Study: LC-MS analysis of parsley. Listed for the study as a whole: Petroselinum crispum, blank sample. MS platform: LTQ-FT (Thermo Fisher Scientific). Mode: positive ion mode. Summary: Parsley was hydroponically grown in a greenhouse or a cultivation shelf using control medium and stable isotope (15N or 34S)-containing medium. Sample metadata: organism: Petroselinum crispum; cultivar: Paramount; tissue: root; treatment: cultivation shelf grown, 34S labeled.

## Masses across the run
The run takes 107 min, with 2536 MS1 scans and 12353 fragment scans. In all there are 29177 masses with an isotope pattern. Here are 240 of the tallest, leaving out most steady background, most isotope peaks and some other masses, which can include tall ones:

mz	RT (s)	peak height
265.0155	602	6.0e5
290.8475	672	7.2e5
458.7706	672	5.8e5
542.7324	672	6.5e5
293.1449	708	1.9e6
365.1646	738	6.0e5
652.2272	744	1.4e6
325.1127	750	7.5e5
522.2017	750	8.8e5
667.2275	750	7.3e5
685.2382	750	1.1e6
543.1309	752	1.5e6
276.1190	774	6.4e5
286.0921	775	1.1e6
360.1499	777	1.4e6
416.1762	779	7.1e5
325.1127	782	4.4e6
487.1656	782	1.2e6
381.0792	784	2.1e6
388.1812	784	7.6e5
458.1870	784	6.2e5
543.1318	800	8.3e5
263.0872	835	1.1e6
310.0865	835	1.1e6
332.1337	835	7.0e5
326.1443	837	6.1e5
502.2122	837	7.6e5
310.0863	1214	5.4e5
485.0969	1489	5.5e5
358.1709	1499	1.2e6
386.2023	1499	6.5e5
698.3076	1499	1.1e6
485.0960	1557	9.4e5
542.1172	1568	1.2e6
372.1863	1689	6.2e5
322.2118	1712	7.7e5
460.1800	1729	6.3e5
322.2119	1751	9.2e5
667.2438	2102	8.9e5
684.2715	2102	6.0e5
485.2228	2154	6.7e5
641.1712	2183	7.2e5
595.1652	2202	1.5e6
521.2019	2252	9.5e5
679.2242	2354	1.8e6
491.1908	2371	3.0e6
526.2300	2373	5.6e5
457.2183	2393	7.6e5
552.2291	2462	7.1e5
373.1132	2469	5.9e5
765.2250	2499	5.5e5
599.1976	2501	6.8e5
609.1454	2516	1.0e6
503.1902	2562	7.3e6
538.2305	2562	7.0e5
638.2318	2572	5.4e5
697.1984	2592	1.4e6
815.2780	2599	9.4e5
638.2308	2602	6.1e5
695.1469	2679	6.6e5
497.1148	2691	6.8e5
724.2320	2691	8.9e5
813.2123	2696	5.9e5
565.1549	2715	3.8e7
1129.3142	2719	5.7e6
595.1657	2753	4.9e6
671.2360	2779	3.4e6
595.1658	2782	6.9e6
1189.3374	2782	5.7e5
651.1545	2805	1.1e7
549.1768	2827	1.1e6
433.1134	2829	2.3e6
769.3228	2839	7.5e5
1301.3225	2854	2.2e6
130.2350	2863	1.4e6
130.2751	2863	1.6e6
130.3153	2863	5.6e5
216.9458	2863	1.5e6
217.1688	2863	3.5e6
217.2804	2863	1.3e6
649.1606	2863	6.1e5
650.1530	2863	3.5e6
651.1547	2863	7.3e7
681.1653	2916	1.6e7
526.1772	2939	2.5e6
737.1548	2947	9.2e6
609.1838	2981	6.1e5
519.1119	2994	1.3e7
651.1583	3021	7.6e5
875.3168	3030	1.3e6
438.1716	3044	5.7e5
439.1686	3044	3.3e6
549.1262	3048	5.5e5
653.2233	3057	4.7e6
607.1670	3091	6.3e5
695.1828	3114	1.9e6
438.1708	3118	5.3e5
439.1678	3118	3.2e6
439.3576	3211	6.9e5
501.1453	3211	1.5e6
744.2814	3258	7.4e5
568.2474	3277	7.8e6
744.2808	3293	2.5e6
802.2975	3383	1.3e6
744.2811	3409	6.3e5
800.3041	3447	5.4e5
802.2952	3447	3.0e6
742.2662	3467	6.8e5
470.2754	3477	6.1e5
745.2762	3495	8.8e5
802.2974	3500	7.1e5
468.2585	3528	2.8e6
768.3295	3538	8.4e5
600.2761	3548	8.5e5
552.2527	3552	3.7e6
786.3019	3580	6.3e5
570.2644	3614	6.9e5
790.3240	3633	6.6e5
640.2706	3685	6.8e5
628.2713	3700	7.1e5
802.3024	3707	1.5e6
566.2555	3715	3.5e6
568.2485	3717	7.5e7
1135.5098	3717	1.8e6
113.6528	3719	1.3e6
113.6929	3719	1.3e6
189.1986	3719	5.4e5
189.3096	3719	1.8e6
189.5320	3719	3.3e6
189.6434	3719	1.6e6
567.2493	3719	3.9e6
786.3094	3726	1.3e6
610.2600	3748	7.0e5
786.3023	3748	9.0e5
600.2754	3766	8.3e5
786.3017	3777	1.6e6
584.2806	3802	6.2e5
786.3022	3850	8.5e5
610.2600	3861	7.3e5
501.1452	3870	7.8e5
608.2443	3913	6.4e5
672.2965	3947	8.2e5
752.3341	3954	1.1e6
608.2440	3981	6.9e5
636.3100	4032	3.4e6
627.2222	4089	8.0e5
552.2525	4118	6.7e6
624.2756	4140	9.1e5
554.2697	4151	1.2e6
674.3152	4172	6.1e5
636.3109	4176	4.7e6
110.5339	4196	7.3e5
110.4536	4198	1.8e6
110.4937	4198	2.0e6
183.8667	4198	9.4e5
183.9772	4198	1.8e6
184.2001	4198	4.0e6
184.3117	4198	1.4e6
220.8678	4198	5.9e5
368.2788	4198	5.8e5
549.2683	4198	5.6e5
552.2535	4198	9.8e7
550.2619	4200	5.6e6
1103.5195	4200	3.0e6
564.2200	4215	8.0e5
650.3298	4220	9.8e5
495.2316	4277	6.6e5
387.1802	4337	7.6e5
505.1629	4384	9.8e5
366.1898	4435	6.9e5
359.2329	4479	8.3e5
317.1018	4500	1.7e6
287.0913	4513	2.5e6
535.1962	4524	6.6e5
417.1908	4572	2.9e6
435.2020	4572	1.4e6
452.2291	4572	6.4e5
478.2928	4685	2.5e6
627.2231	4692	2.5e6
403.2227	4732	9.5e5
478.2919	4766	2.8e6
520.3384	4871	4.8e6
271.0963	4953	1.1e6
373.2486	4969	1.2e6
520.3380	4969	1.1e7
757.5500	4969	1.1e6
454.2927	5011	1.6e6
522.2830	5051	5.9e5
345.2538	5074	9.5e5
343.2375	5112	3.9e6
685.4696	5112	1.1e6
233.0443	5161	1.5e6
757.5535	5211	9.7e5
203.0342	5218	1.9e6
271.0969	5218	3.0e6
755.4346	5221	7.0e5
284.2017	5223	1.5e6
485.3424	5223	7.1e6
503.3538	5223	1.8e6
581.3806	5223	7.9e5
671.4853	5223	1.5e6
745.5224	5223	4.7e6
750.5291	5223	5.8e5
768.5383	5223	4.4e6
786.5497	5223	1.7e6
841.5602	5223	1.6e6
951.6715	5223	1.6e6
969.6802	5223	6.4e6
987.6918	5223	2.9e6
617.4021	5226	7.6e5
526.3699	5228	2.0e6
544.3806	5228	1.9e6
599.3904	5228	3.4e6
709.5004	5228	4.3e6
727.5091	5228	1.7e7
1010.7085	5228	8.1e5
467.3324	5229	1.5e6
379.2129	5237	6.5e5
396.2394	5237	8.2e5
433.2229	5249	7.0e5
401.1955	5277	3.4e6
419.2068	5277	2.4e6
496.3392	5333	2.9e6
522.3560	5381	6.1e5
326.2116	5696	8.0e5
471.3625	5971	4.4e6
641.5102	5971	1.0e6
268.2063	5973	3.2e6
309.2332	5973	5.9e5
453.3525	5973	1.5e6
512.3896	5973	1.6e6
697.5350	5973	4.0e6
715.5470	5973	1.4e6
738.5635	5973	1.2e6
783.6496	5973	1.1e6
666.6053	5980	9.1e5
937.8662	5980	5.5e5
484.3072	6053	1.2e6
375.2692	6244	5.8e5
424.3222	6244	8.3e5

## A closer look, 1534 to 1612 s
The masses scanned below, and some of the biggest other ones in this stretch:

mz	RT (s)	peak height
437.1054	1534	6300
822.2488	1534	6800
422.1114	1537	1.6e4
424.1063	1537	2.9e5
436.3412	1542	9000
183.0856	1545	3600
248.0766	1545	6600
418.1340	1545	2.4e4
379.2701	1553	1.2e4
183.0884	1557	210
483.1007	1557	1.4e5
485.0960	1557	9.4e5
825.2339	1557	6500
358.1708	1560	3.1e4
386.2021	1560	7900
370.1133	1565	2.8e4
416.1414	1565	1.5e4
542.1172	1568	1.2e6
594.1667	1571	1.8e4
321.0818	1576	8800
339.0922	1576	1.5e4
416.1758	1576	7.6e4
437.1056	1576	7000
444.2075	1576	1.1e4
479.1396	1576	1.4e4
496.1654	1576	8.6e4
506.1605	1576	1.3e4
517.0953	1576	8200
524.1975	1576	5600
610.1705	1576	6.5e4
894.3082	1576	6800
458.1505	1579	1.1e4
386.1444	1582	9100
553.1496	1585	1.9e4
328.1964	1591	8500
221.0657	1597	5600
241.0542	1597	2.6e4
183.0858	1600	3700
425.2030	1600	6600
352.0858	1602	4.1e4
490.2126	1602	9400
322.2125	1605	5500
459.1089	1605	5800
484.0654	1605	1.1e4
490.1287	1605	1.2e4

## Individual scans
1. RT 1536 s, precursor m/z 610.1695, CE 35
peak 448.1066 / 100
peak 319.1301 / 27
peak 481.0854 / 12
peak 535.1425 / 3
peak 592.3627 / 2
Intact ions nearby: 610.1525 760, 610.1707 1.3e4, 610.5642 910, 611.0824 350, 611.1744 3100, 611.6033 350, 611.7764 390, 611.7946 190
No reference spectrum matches. Formula candidates: C27H33NO13P+ 0.33.

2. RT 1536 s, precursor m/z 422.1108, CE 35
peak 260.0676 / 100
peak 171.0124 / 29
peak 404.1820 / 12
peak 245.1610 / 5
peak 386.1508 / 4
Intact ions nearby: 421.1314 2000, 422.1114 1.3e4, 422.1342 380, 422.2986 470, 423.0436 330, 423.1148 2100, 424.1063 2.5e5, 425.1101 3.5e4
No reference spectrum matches. Formula candidates: C18H21N3O7P+ 0.41.

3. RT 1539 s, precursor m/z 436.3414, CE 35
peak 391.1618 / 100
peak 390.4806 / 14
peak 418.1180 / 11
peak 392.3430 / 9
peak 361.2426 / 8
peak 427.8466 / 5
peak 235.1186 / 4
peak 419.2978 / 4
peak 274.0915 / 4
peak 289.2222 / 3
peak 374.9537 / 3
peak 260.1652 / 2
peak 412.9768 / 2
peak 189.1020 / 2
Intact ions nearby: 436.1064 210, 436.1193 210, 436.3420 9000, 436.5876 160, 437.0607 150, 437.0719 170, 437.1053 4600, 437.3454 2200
Tentative composition C26H46NO4+. This scan alone may not settle the call. Some main peaks are unassigned, so the spectrum may be mixed.

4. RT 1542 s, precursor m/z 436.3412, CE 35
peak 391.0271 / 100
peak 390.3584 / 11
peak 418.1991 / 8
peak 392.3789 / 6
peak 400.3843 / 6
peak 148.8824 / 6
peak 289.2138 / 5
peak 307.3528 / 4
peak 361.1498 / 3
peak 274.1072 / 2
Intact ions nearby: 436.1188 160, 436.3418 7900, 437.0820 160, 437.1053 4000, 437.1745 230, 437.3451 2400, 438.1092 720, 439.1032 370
Tentative composition C26H46NO4+. This scan alone may not settle the call. Some main peaks are unassigned, so the spectrum may be mixed.

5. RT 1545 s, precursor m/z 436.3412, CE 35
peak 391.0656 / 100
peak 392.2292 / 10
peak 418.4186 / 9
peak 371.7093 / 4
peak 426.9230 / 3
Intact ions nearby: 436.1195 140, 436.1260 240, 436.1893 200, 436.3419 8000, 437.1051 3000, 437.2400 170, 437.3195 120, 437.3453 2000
Tentative composition C26H46NO4+. This scan alone may not settle the call. Some main peaks are unassigned, so the spectrum may be mixed.

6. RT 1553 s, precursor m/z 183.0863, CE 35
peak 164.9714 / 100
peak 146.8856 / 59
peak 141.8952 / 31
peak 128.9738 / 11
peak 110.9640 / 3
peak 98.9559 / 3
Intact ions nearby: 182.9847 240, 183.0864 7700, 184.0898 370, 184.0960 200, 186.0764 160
Tentative composition C6H15O6+. Some main peaks are unassigned, so the spectrum may be mixed.

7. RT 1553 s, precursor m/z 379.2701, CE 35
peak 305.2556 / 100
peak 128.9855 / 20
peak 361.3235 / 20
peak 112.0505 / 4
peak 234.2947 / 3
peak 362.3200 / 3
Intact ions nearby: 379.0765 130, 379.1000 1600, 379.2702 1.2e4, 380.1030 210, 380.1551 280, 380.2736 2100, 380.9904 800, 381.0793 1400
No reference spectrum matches. Formula candidates: C20H35N4O3+ 0.25.

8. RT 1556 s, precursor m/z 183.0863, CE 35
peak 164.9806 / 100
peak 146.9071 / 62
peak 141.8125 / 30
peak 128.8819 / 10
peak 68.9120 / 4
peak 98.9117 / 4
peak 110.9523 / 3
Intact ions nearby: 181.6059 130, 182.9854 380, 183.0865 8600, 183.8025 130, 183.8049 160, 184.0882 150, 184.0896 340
Tentative composition C6H15O6+. Some main peaks are unassigned, so the spectrum may be mixed.

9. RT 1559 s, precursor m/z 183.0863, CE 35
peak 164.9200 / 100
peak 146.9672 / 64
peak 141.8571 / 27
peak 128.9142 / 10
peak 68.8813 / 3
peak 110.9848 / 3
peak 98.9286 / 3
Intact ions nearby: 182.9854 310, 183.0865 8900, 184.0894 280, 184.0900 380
Tentative composition C6H15O6+. This scan alone may not settle the call. Some main peaks are unassigned, so the spectrum may be mixed.

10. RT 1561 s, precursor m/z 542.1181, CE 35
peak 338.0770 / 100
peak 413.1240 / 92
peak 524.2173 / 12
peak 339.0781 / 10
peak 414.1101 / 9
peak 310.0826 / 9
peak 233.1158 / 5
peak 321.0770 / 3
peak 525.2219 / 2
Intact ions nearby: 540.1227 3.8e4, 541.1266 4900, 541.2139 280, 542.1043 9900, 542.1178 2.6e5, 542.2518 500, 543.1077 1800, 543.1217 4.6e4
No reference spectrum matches. Formula candidates: C24H26NNaO10P+ 0.11.

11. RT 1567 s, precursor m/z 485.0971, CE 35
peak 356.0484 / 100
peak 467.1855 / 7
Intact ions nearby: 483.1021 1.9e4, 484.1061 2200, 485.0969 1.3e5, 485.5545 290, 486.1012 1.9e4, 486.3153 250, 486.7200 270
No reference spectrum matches. Formula candidates: C26H17N2O8+ 0.11.

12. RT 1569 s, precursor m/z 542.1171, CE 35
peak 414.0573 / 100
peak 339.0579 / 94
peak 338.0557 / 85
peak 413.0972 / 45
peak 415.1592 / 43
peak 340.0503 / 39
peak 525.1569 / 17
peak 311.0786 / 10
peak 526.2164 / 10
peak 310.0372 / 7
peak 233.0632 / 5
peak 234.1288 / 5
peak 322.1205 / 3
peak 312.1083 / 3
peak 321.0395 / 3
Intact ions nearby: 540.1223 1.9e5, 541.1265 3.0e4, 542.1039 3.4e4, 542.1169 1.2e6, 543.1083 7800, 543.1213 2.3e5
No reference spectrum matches. Formula candidates: C21H25N3O12P+ 0.09.

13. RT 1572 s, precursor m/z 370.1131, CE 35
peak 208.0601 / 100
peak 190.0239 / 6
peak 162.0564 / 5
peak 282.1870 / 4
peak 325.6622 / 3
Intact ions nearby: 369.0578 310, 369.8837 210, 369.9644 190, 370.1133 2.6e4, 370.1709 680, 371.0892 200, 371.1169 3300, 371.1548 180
Tentative composition C16H20NO9+. (p = 0.62).
Peak formulas, by exact mass: m/z 208.0601 C10H10NO4+

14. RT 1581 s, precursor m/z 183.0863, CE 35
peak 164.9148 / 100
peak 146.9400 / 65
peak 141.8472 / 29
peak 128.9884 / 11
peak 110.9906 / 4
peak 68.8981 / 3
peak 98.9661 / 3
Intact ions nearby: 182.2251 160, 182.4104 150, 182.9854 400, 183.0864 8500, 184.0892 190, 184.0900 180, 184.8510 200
Tentative composition C6H15O6+. Some main peaks are unassigned, so the spectrum may be mixed.

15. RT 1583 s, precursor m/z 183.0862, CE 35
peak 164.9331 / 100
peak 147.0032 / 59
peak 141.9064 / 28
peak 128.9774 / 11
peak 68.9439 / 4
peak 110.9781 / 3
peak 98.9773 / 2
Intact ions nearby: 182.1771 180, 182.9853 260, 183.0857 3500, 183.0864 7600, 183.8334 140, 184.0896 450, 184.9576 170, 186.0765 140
Tentative composition C6H15O6+. This scan alone may not settle the call. Some main peaks are unassigned, so the spectrum may be mixed.

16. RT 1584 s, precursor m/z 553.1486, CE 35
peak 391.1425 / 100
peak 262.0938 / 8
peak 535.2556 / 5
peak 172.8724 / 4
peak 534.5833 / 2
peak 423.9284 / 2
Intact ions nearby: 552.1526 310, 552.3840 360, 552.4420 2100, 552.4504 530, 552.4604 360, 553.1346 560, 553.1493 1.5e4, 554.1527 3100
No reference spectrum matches. Formula candidates: C24H29N2O11S+ 0.32; C32H30BrN2O2+ 0.12.

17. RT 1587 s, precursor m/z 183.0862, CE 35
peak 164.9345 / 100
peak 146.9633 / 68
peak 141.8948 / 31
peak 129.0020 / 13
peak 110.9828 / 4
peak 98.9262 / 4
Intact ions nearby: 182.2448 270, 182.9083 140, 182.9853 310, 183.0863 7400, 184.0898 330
Tentative composition C6H15O6+. Some main peaks are unassigned, so the spectrum may be mixed.

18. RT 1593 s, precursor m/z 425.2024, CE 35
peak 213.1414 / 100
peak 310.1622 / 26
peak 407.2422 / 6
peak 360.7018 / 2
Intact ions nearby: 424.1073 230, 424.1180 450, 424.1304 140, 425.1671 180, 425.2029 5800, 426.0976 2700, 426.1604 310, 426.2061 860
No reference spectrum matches. Formula candidates: C22H34ClN2O2S+ 0.10.

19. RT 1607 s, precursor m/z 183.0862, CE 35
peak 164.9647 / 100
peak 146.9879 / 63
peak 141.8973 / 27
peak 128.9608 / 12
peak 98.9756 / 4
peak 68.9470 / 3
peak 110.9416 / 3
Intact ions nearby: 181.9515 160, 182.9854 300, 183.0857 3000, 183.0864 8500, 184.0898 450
Tentative composition C6H15O6+. Some main peaks are unassigned, so the spectrum may be mixed.

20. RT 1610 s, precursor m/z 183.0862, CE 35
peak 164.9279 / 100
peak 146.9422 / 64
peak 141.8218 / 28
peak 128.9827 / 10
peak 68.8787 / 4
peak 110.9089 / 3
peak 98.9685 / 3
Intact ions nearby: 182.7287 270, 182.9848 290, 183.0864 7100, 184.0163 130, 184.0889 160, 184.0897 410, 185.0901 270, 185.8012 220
Tentative composition C6H15O6+. Some main peaks are unassigned, so the spectrum may be mixed.

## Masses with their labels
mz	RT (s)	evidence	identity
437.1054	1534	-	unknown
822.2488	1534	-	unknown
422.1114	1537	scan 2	unknown
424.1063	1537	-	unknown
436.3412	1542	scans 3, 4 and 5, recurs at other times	tentatively C26H46NO4+ (the spectrum may be mixed) (perhaps background, or a peak's tail)
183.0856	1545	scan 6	tentatively C6H15O6+ (the spectrum may be mixed)
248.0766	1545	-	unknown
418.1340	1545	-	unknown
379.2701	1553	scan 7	unknown
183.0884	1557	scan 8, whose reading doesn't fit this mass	unknown
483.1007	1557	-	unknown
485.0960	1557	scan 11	unknown
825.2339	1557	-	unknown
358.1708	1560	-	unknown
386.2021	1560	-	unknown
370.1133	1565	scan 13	tentatively C16H20NO9+
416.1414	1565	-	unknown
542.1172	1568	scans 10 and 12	unknown
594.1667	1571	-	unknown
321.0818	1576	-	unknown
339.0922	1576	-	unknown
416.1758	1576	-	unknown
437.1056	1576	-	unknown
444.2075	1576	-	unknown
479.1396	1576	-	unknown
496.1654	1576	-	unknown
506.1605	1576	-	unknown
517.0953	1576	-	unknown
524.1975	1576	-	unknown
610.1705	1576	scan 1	unknown
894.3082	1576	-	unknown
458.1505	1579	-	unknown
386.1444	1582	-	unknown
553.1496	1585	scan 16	unknown
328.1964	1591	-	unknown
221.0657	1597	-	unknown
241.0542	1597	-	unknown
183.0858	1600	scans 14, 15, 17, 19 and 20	tentatively C6H15O6+ (the spectrum may be mixed)
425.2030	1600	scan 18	unknown
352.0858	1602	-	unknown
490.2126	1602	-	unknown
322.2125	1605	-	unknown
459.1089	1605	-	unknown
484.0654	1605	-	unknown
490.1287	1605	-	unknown